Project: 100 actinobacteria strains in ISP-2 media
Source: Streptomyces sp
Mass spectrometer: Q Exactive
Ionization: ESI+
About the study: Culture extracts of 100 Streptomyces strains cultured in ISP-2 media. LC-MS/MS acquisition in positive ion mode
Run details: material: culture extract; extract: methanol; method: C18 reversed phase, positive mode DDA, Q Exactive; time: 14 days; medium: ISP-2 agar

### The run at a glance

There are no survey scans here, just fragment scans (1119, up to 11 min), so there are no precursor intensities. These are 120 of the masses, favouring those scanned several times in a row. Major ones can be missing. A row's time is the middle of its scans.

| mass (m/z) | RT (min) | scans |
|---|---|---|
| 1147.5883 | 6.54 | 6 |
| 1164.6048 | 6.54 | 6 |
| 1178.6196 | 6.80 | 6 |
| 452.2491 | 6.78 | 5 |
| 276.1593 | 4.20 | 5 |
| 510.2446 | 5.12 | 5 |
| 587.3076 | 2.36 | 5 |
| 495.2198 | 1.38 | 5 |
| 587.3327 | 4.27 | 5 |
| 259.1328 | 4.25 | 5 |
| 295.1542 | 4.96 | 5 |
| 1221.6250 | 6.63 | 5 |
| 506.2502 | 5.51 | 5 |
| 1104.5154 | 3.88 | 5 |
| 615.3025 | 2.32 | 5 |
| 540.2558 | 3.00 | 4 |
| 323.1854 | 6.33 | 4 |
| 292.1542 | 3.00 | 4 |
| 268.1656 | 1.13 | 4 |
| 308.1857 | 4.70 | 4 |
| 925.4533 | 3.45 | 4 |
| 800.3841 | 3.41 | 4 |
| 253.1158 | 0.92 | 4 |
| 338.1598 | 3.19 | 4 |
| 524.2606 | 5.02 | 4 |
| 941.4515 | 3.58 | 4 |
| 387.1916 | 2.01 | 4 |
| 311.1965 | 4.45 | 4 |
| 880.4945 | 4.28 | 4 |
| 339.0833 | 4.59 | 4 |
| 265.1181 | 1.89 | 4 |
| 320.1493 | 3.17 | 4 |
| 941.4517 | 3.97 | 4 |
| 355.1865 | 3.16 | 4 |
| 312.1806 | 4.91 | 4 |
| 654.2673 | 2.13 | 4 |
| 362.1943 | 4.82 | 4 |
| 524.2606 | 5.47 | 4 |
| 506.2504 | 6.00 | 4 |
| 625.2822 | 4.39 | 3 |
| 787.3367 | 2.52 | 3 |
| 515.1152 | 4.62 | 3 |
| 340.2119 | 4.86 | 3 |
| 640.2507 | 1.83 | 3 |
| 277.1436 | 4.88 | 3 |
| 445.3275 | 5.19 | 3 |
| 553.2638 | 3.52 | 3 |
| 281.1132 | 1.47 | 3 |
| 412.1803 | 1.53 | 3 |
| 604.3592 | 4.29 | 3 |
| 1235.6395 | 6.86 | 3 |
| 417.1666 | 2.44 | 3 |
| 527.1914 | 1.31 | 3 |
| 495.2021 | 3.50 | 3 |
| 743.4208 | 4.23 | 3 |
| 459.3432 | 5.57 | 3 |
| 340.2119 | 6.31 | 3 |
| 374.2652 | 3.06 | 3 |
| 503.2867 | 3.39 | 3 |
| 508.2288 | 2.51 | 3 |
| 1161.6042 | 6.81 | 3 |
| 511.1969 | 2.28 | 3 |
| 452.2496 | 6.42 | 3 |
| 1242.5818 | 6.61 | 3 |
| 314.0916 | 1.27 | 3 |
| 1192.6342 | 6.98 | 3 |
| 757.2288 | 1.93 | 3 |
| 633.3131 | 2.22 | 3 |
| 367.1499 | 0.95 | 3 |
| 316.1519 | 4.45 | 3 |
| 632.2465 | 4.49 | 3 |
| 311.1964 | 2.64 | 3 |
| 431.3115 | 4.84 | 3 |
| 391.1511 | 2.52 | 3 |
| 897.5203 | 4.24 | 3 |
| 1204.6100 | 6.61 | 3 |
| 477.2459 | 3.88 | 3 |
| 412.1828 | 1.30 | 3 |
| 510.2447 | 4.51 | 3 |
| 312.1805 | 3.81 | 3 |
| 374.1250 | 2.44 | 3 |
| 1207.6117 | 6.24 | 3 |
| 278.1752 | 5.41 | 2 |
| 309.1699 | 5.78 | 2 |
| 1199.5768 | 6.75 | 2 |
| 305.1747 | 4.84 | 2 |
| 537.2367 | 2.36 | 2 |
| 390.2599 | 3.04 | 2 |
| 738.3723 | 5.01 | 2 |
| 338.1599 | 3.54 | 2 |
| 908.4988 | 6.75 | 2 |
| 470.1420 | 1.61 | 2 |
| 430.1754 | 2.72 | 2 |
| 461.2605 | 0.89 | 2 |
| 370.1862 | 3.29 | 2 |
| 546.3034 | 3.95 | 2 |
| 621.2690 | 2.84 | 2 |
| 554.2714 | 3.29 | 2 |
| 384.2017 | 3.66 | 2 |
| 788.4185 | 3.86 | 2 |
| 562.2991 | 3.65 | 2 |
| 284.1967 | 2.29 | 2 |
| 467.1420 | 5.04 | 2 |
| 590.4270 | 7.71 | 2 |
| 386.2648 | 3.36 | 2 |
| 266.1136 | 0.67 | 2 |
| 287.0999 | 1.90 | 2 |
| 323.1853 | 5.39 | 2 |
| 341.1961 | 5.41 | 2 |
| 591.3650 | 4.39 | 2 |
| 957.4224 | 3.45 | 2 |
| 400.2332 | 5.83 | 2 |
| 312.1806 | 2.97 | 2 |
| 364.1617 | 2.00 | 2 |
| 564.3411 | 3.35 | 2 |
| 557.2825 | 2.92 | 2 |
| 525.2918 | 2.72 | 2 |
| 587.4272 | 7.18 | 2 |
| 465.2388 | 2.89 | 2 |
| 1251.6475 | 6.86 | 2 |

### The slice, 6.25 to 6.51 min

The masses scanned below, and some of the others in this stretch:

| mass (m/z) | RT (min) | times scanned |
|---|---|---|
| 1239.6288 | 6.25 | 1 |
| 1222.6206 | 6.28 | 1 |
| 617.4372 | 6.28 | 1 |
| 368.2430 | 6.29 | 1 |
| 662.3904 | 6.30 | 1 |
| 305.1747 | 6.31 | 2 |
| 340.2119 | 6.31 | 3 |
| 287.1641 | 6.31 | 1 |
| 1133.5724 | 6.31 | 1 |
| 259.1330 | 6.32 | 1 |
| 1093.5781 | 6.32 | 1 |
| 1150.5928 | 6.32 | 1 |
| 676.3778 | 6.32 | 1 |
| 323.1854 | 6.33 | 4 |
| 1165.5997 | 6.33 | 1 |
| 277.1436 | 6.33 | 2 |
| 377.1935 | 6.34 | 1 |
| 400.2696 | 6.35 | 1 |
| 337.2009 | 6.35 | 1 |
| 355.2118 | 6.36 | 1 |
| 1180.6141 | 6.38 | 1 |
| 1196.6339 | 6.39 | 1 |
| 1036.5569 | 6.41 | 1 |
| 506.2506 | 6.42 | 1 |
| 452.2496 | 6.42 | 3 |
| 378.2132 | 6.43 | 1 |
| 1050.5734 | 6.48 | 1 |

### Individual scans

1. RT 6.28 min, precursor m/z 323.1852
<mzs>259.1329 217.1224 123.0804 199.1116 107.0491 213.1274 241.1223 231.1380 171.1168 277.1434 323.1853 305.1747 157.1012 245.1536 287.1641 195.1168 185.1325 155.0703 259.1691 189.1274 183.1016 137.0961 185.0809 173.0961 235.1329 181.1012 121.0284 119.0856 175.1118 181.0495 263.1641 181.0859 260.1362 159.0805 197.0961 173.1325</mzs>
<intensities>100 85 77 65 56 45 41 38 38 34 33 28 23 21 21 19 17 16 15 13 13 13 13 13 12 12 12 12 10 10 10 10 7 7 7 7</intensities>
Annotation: Composition C18H27O5+; not identified further.
Peaks:
- m/z 323.1853 C18H27O5+ (precursor)
- m/z 305.1747 C18H25O4+ loss of H2O
- m/z 287.1641 C18H23O3+ loss of 2 H2O
- m/z 277.1434 C16H21O4+ loss of C2H6O
- m/z 263.1641 C16H23O3+ loss of C2H4O2
- m/z 259.1691 C17H23O2+ loss of CH2O2 + H2O
- m/z 259.1329 C16H19O3+
- m/z 245.1536 C16H21O2+ loss of C2H6O3
- m/z 241.1223 C16H17O2+
- m/z 235.1329 C14H19O3+ loss of C4H8O2
- m/z 231.1380 C15H19O2+ loss of C3H8O3
- m/z 217.1224 C14H17O2+
- m/z 213.1274 C15H17O+
- m/z 195.1168 C15H15+
- m/z 189.1274 C13H17O+
- m/z 185.1325 C14H17+
- m/z 185.0809 C9H13O4+
- m/z 183.1016 C10H15O3+
- m/z 181.0859 C10H13O3+
- m/z 181.0495 C9H9O4+
- m/z 175.1118 C12H15O+
- m/z 173.1325 C13H17+
- m/z 173.0961 C12H13O+
- m/z 171.1168 C13H15+
- m/z 159.0805 C11H11O+
- m/z 157.1012 C12H13+
- m/z 155.0703 C8H11O3+
- m/z 137.0961 C9H13O+
- m/z 123.0804 C8H11O+
- m/z 121.0284 C7H5O2+
- m/z 119.0856 C9H11+
- m/z 107.0491 C7H7O+

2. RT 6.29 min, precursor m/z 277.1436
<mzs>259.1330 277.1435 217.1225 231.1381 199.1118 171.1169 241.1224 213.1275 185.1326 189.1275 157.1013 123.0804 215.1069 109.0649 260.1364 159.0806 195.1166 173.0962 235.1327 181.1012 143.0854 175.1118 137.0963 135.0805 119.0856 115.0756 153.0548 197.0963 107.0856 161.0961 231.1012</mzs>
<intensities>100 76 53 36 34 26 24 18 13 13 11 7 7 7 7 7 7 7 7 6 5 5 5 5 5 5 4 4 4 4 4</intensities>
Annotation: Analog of 14-Hydroxy-Parthenolide (C=C1C(=O)OC2C1CCC(CO)=CCCC1(C)OC21); mass difference +12.0000, +C. So [M+H]+ of C16H20O4. The link is tentative.
Peaks:
- m/z 277.1435 C16H21O4+ (precursor)
- m/z 259.1330 C16H19O3+ loss of H2O
- m/z 241.1224 C16H17O2+ loss of 2 H2O
- m/z 235.1327 C14H19O3+ loss of C2H2O
- m/z 231.1381 C15H19O2+ loss of CH2O2
- m/z 217.1225 C14H17O2+ loss of C2H4O2
- m/z 213.1275 C15H17O+ loss of CH2O2 + H2O
- m/z 199.1118 C14H15O+ loss of C2H6O3
- m/z 195.1166 C15H15+
- m/z 189.1275 C13H17O+ loss of C3H4O3
- m/z 185.1326 C14H17+ loss of C2H4O4
- m/z 181.1012 C14H13+
- m/z 175.1118 C12H15O+
- m/z 173.0962 C12H13O+
- m/z 171.1169 C13H15+
- m/z 161.0961 C11H13O+
- m/z 159.0806 C11H11O+
- m/z 157.1013 C12H13+
- m/z 143.0854 C11H11+
- m/z 135.0805 C9H11O+
- m/z 119.0856 C9H11+
- m/z 109.0649 C7H9O+
- m/z 107.0856 C8H11+

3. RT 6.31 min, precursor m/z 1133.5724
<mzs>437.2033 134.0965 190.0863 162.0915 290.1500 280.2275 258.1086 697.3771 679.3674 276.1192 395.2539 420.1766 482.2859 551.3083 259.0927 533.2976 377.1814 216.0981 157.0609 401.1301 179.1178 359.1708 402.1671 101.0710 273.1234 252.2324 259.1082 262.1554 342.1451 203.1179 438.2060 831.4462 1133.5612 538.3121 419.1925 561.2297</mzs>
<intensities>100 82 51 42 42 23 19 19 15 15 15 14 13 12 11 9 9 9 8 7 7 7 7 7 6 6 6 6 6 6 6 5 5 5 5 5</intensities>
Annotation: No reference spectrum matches. Formula: undetermined. Fragments with one fitting formula: 157.0609 C6H9N2O3+, 134.0965 C9H12N+, 101.0710 C4H9N2O+.

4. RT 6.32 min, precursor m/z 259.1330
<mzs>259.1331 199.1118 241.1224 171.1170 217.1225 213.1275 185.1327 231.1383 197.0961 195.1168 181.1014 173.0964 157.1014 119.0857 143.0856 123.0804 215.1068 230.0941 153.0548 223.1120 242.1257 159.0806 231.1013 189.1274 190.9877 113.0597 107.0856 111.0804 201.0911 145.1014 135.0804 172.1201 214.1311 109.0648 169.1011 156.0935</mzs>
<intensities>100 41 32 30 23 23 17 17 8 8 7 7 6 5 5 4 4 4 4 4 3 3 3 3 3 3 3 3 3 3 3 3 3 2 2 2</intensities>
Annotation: Elutes with scan 2, and together they fit one molecule, C16H20O4, as [M+H]+ there and [M+H-H2O]+ here. The ion is then C16H19O3+.
Peaks:
- m/z 259.1331 C16H19O3+ (precursor)
- m/z 241.1224 C16H17O2+ loss of H2O
- m/z 231.1383 C15H19O2+ loss of CO
- m/z 231.1013 C14H15O3+ loss of C2H4
- m/z 223.1120 C16H15O+ loss of 2 H2O
- m/z 217.1225 C14H17O2+ loss of C2H2O
- m/z 215.1068 C14H15O2+ loss of C2H4O
- m/z 213.1275 C15H17O+ loss of CH2O2
- m/z 201.0911 C13H13O2+ loss of C3H6O
- m/z 199.1118 C14H15O+ loss of C2H4O2
- m/z 197.0961 C14H13O+ loss of C2H6O2
- m/z 195.1168 C15H15+ loss of CH2O2 + H2O
- m/z 189.1274 C13H17O+ loss of C3H2O2
- m/z 185.1327 C14H17+ loss of C2H2O3
- m/z 181.1014 C14H13+ loss of C2H6O3
- m/z 173.0964 C12H13O+ loss of C4H6O2
- m/z 171.1170 C13H15+ loss of C3H4O3
- m/z 169.1011 C13H13+ loss of C3H6O3
- m/z 159.0806 C11H11O+
- m/z 157.1014 C12H13+
- m/z 153.0548 C8H9O3+
- m/z 145.1014 C11H13+
- m/z 143.0856 C11H11+
- m/z 135.0804 C9H11O+
- m/z 123.0804 C8H11O+
- m/z 119.0857 C9H11+
- m/z 113.0597 C6H9O2+
- m/z 111.0804 C7H11O+
- m/z 109.0648 C7H9O+
- m/z 107.0856 C8H11+

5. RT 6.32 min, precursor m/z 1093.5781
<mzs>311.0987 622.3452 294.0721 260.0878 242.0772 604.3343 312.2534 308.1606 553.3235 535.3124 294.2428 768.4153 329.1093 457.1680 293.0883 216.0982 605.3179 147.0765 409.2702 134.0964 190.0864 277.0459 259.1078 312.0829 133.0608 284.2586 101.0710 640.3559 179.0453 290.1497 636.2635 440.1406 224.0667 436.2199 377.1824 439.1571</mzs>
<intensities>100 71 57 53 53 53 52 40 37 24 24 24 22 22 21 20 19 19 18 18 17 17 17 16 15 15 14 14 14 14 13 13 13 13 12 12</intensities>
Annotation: Best ion formula, uncertain: C59H85N2O17+. This ion alone may not settle the call.
Peaks:
- m/z 768.4153 C39H62NO14+
- m/z 640.3559 C29H54NO14+
- m/z 636.2635 C31H42NO13+
- m/z 622.3452 C29H52NO13+
- m/z 605.3179 C29H49O13+
- m/z 604.3343 C29H50NO12+
- m/z 440.1406 C16H26NO13+
- m/z 439.1571 C16H27N2O12+
- m/z 409.2702 C22H37N2O5+
- m/z 377.1824 C17H29O9+
- m/z 329.1093 C11H21O11+
- m/z 312.2534 C18H34NO3+
- m/z 312.0829 C14H16O8+•
- m/z 311.0987 C11H19O10+
- m/z 308.1606 C17H24O5+•
- m/z 294.2428 C18H32NO2+
- m/z 294.0721 C14H14O7+•
- m/z 293.0883 C11H17O9+
- m/z 290.1497 C17H22O4+•
- m/z 284.2586 C17H34NO2+
- m/z 277.0459 C12H9N2O6+
- m/z 260.0878 C11H16O7+•
- m/z 259.1078 C14H15N2O3+
- m/z 242.0772 C11H14O6+•
- m/z 190.0864 C11H12NO2+
- m/z 179.0453 C8H7N2O3+
- m/z 147.0765 C5H11N2O3+
- m/z 134.0964 C9H12N+
- m/z 133.0608 C4H9N2O3+
- m/z 101.0710 C4H9N2O+

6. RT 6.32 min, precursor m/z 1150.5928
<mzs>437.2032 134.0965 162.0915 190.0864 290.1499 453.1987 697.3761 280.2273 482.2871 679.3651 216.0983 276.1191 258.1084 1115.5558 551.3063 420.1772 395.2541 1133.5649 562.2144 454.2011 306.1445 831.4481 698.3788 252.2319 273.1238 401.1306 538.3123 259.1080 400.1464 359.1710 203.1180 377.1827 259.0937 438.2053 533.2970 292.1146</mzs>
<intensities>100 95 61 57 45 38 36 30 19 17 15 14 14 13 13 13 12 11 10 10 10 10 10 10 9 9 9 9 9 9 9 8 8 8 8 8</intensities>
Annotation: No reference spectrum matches. Formula: undetermined. Neutral losses: NH3 to 1133.5649, H2O + NH3 to 1115.5558. Fragments with one fitting formula: 134.0965 C9H12N+.

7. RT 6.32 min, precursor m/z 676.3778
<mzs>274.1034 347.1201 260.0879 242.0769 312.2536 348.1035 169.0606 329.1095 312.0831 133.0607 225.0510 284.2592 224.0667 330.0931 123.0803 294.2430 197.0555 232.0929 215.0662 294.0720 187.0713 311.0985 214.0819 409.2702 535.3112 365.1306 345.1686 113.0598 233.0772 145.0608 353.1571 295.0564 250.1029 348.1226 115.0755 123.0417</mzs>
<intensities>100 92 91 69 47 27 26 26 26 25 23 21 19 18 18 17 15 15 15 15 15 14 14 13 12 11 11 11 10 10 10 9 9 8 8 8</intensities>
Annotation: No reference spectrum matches. Formula: undetermined. Fragments with one fitting formula: 169.0606 C7H9N2O3+, 145.0608 C5H9N2O3+, 115.0755 C6H11O2+, 113.0598 C6H9O2+.

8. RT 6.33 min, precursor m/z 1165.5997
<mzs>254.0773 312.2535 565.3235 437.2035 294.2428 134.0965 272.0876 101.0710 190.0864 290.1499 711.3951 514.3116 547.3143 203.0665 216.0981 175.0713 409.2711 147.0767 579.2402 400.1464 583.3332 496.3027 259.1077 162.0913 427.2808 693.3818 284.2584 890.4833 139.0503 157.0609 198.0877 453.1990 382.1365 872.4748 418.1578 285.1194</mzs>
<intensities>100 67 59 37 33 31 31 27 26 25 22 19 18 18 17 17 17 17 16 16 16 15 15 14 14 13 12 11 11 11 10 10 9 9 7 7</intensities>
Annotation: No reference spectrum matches. Formula: undetermined. Fragments with one fitting formula: 157.0609 C6H9N2O3+, 139.0503 C6H7N2O2+, 134.0965 C9H12N+, 101.0710 C4H9N2O+.

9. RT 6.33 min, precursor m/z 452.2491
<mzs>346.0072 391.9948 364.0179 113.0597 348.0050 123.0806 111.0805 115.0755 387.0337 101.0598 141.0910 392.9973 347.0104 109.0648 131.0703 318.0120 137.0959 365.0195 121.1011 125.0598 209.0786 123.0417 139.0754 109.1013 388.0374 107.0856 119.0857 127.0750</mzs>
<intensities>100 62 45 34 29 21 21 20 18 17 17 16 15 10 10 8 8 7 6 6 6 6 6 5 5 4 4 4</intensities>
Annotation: Best ion formula, uncertain: C20H38NO10+. This ion alone may not settle the call. Some main peaks are unassigned, so the spectrum may be mixed.

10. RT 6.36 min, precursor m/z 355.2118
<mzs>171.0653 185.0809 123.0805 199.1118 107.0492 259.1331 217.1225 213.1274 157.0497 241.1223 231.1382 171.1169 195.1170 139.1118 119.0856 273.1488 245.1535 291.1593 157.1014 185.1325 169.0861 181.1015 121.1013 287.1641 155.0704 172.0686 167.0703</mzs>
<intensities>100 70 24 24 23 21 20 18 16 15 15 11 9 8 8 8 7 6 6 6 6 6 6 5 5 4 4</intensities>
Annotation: Likely formula C19H30O6 ([M+H]+, ion C19H31O6+).
Peaks:
- m/z 291.1593 C17H23O4+
- m/z 287.1641 C18H23O3+
- m/z 273.1488 C17H21O3+
- m/z 259.1331 C16H19O3+
- m/z 245.1535 C16H21O2+
- m/z 241.1223 C16H17O2+
- m/z 195.1170 C15H15+
- m/z 185.1325 C14H17+
- m/z 185.0809 C9H13O4+
- m/z 181.1015 C14H13+
- m/z 171.1169 C13H15+
- m/z 171.0653 C8H11O4+
- m/z 169.0861 C9H13O3+
- m/z 167.0703 C9H11O3+
- m/z 157.1014 C12H13+
- m/z 157.0497 C7H9O4+
- m/z 155.0704 C8H11O3+
- m/z 139.1118 C9H15O+
- m/z 123.0805 C8H11O+
- m/z 121.1013 C9H13+
- m/z 119.0856 C9H11+
- m/z 107.0492 C7H7O+

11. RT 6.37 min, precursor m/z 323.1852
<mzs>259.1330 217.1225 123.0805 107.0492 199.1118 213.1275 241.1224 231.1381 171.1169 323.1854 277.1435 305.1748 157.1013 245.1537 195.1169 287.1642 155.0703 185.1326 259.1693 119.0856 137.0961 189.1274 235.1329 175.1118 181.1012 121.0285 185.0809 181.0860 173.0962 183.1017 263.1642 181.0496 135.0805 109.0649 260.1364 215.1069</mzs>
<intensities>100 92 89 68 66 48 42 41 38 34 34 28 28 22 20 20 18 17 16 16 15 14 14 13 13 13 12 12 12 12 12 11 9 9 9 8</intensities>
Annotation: Composition C18H27O5+; not identified further.
Peaks:
- m/z 323.1854 C18H27O5+ (precursor)
- m/z 305.1748 C18H25O4+ loss of H2O
- m/z 287.1642 C18H23O3+ loss of 2 H2O
- m/z 277.1435 C16H21O4+ loss of C2H6O
- m/z 263.1642 C16H23O3+ loss of C2H4O2
- m/z 259.1693 C17H23O2+ loss of CH2O2 + H2O
- m/z 259.1330 C16H19O3+
- m/z 245.1537 C16H21O2+ loss of C2H6O3
- m/z 241.1224 C16H17O2+
- m/z 235.1329 C14H19O3+ loss of C4H8O2
- m/z 231.1381 C15H19O2+ loss of C3H8O3
- m/z 217.1225 C14H17O2+
- m/z 213.1275 C15H17O+
- m/z 195.1169 C15H15+
- m/z 189.1274 C13H17O+
- m/z 185.1326 C14H17+
- m/z 185.0809 C9H13O4+
- m/z 183.1017 C10H15O3+
- m/z 181.0860 C10H13O3+
- m/z 181.0496 C9H9O4+
- m/z 175.1118 C12H15O+
- m/z 173.0962 C12H13O+
- m/z 171.1169 C13H15+
- m/z 157.1013 C12H13+
- m/z 155.0703 C8H11O3+
- m/z 137.0961 C9H13O+
- m/z 135.0805 C9H11O+
- m/z 123.0805 C8H11O+
- m/z 121.0285 C7H5O2+
- m/z 119.0856 C9H11+
- m/z 109.0649 C7H9O+
- m/z 107.0492 C7H7O+

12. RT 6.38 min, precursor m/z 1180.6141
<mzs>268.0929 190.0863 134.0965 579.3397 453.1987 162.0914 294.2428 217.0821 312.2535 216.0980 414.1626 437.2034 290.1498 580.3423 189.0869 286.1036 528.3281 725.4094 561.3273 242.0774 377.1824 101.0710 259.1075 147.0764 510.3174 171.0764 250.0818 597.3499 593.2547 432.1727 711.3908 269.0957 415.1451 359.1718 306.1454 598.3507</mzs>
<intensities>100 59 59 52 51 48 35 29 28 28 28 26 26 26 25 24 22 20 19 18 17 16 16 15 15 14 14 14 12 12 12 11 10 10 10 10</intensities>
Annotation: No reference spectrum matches. Formula: undetermined. Fragments with one fitting formula: 171.0764 C7H11N2O3+, 147.0764 C5H11N2O3+, 134.0965 C9H12N+, 101.0710 C4H9N2O+.

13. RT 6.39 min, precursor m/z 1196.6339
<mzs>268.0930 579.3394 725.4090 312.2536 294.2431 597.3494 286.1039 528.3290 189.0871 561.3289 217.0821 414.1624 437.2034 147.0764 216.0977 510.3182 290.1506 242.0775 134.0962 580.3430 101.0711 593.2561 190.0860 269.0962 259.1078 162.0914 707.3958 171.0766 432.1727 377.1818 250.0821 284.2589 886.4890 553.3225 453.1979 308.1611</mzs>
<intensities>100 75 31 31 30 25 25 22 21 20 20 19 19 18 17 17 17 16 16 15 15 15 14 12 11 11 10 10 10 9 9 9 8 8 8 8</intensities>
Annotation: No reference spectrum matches. Formula: undetermined. Fragments with one fitting formula: 171.0766 C7H11N2O3+, 147.0764 C5H11N2O3+, 134.0962 C9H12N+, 101.0711 C4H9N2O+.

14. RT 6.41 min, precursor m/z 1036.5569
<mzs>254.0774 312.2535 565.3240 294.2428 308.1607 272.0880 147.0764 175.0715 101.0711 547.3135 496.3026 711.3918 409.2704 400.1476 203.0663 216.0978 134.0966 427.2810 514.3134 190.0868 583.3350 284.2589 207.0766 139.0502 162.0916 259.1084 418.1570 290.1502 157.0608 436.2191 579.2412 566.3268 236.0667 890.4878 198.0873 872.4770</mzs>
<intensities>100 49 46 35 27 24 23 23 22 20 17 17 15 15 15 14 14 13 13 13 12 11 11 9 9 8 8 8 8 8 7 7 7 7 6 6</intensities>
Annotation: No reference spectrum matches. Formula: undetermined. Fragments with one fitting formula: 157.0608 C6H9N2O3+, 147.0764 C5H11N2O3+, 139.0502 C6H7N2O2+, 134.0966 C9H12N+, 101.0711 C4H9N2O+.

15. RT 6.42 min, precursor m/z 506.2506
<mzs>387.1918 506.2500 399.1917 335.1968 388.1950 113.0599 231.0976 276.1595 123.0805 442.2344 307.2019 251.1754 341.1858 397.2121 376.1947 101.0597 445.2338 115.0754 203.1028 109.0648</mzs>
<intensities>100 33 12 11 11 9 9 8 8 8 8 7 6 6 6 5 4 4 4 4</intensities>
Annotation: Likely formula C25H35N3O8 ([M+H]+, ion C25H36N3O8+).
Peaks:
- m/z 506.2500 C25H36N3O8+ (precursor)
- m/z 445.2338 C24H33N2O6+ loss of CH3NO2
- m/z 442.2344 C24H32N3O5+ loss of CH2O2 + H2O
- m/z 399.1917 C22H27N2O5+
- m/z 397.2121 C23H29N2O4+
- m/z 387.1918 C21H27N2O5+
- m/z 376.1947 C17H30NO8+
- m/z 341.1858 C20H25N2O3+
- m/z 335.1968 C18H27N2O4+
- m/z 307.2019 C17H27N2O3+
- m/z 276.1595 C16H22NO3+
- m/z 251.1754 C14H23N2O2+
- m/z 231.0976 C9H15N2O5+
- m/z 203.1028 C8H15N2O4+
- m/z 123.0805 C8H11O+
- m/z 115.0754 C6H11O2+
- m/z 113.0599 C6H9O2+
- m/z 109.0648 C7H9O+
- m/z 101.0597 C5H9O2+

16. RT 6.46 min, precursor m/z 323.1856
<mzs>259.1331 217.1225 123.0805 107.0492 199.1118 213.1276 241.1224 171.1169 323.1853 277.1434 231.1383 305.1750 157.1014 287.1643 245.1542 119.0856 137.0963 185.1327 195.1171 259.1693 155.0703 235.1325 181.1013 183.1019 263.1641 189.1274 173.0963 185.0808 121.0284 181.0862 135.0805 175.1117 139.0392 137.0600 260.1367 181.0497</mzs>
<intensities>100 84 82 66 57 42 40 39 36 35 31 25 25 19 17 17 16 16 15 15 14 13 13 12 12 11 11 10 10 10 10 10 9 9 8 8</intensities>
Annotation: Composition C18H27O5+; not identified further.
Peaks:
- m/z 323.1853 C18H27O5+ (precursor)
- m/z 305.1750 C18H25O4+ loss of H2O
- m/z 287.1643 C18H23O3+ loss of 2 H2O
- m/z 277.1434 C16H21O4+ loss of C2H6O
- m/z 263.1641 C16H23O3+ loss of C2H4O2
- m/z 259.1693 C17H23O2+ loss of CH2O2 + H2O
- m/z 259.1331 C16H19O3+
- m/z 245.1542 C16H21O2+ loss of C2H6O3
- m/z 241.1224 C16H17O2+
- m/z 235.1325 C14H19O3+ loss of C4H8O2
- m/z 231.1383 C15H19O2+ loss of C3H8O3
- m/z 217.1225 C14H17O2+
- m/z 213.1276 C15H17O+
- m/z 195.1171 C15H15+
- m/z 189.1274 C13H17O+
- m/z 185.1327 C14H17+
- m/z 185.0808 C9H13O4+
- m/z 183.1019 C10H15O3+
- m/z 181.0862 C10H13O3+
- m/z 181.0497 C9H9O4+
- m/z 175.1117 C12H15O+
- m/z 173.0963 C12H13O+
- m/z 171.1169 C13H15+
- m/z 157.1014 C12H13+
- m/z 155.0703 C8H11O3+
- m/z 139.0392 C7H7O3+
- m/z 137.0963 C9H13O+
- m/z 137.0600 C8H9O2+
- m/z 135.0805 C9H11O+
- m/z 123.0805 C8H11O+
- m/z 121.0284 C7H5O2+
- m/z 119.0856 C9H11+
- m/z 107.0492 C7H7O+

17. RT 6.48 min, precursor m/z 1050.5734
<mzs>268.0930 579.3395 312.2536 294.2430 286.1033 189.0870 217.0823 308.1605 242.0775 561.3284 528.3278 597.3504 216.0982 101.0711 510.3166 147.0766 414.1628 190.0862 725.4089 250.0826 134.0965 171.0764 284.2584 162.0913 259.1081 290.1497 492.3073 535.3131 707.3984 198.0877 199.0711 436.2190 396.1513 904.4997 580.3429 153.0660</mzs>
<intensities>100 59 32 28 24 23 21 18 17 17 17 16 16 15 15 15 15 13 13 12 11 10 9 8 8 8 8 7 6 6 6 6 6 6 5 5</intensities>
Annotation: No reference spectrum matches. Formula: undetermined. Fragments with one fitting formula: 171.0764 C7H11N2O3+, 147.0766 C5H11N2O3+, 134.0965 C9H12N+, 101.0711 C4H9N2O+.

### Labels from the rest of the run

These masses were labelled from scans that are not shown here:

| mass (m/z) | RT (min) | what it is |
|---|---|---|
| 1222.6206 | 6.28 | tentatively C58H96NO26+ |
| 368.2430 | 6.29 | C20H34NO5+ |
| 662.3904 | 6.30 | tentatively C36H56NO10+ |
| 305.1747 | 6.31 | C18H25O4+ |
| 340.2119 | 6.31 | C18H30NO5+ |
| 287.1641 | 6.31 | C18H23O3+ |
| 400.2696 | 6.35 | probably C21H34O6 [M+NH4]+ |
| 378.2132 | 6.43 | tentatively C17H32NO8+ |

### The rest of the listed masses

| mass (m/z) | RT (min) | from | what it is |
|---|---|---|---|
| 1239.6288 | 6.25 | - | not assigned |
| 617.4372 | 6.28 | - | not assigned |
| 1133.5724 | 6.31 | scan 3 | not assigned |
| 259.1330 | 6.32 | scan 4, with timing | probably [M+H-H2O]+ of the molecule that gives 277.1436 (C16H20O4) |
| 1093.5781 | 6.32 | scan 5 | tentatively C59H85N2O17+ |
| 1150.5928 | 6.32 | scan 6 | not assigned |
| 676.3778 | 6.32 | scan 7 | not assigned |
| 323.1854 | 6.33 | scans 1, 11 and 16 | C18H27O5+ |
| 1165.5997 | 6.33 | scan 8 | not assigned |
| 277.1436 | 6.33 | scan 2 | probably C16H20O4 [M+H]+ |
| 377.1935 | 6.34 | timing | probably [M+Na]+ of the molecule that gives 355.2118 (C19H30O6) |
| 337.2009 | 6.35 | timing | probably [M+H-H2O]+ of the molecule that gives 355.2118 (C19H30O6) |
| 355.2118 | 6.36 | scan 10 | probably C19H30O6 [M+H]+ |
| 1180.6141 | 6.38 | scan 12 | not assigned |
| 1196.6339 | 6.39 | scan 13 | not assigned |
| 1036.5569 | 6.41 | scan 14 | not assigned |
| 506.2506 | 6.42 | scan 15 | probably C25H35N3O8 [M+H]+ |
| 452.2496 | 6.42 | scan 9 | tentatively C20H38NO10+ (the spectrum may be mixed) |
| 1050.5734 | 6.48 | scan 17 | not assigned |

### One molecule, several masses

- At 6.33 min, 2 masses probably come from one molecule, C16H20O4: 277.1436 [M+H]+ and 259.1330 [M+H-H2O]+.
- At 6.36 min, 3 masses probably come from one molecule, C19H30O6: 355.2118 [M+H]+, 377.1935 [M+Na]+ and 337.2009 [M+H-H2O]+.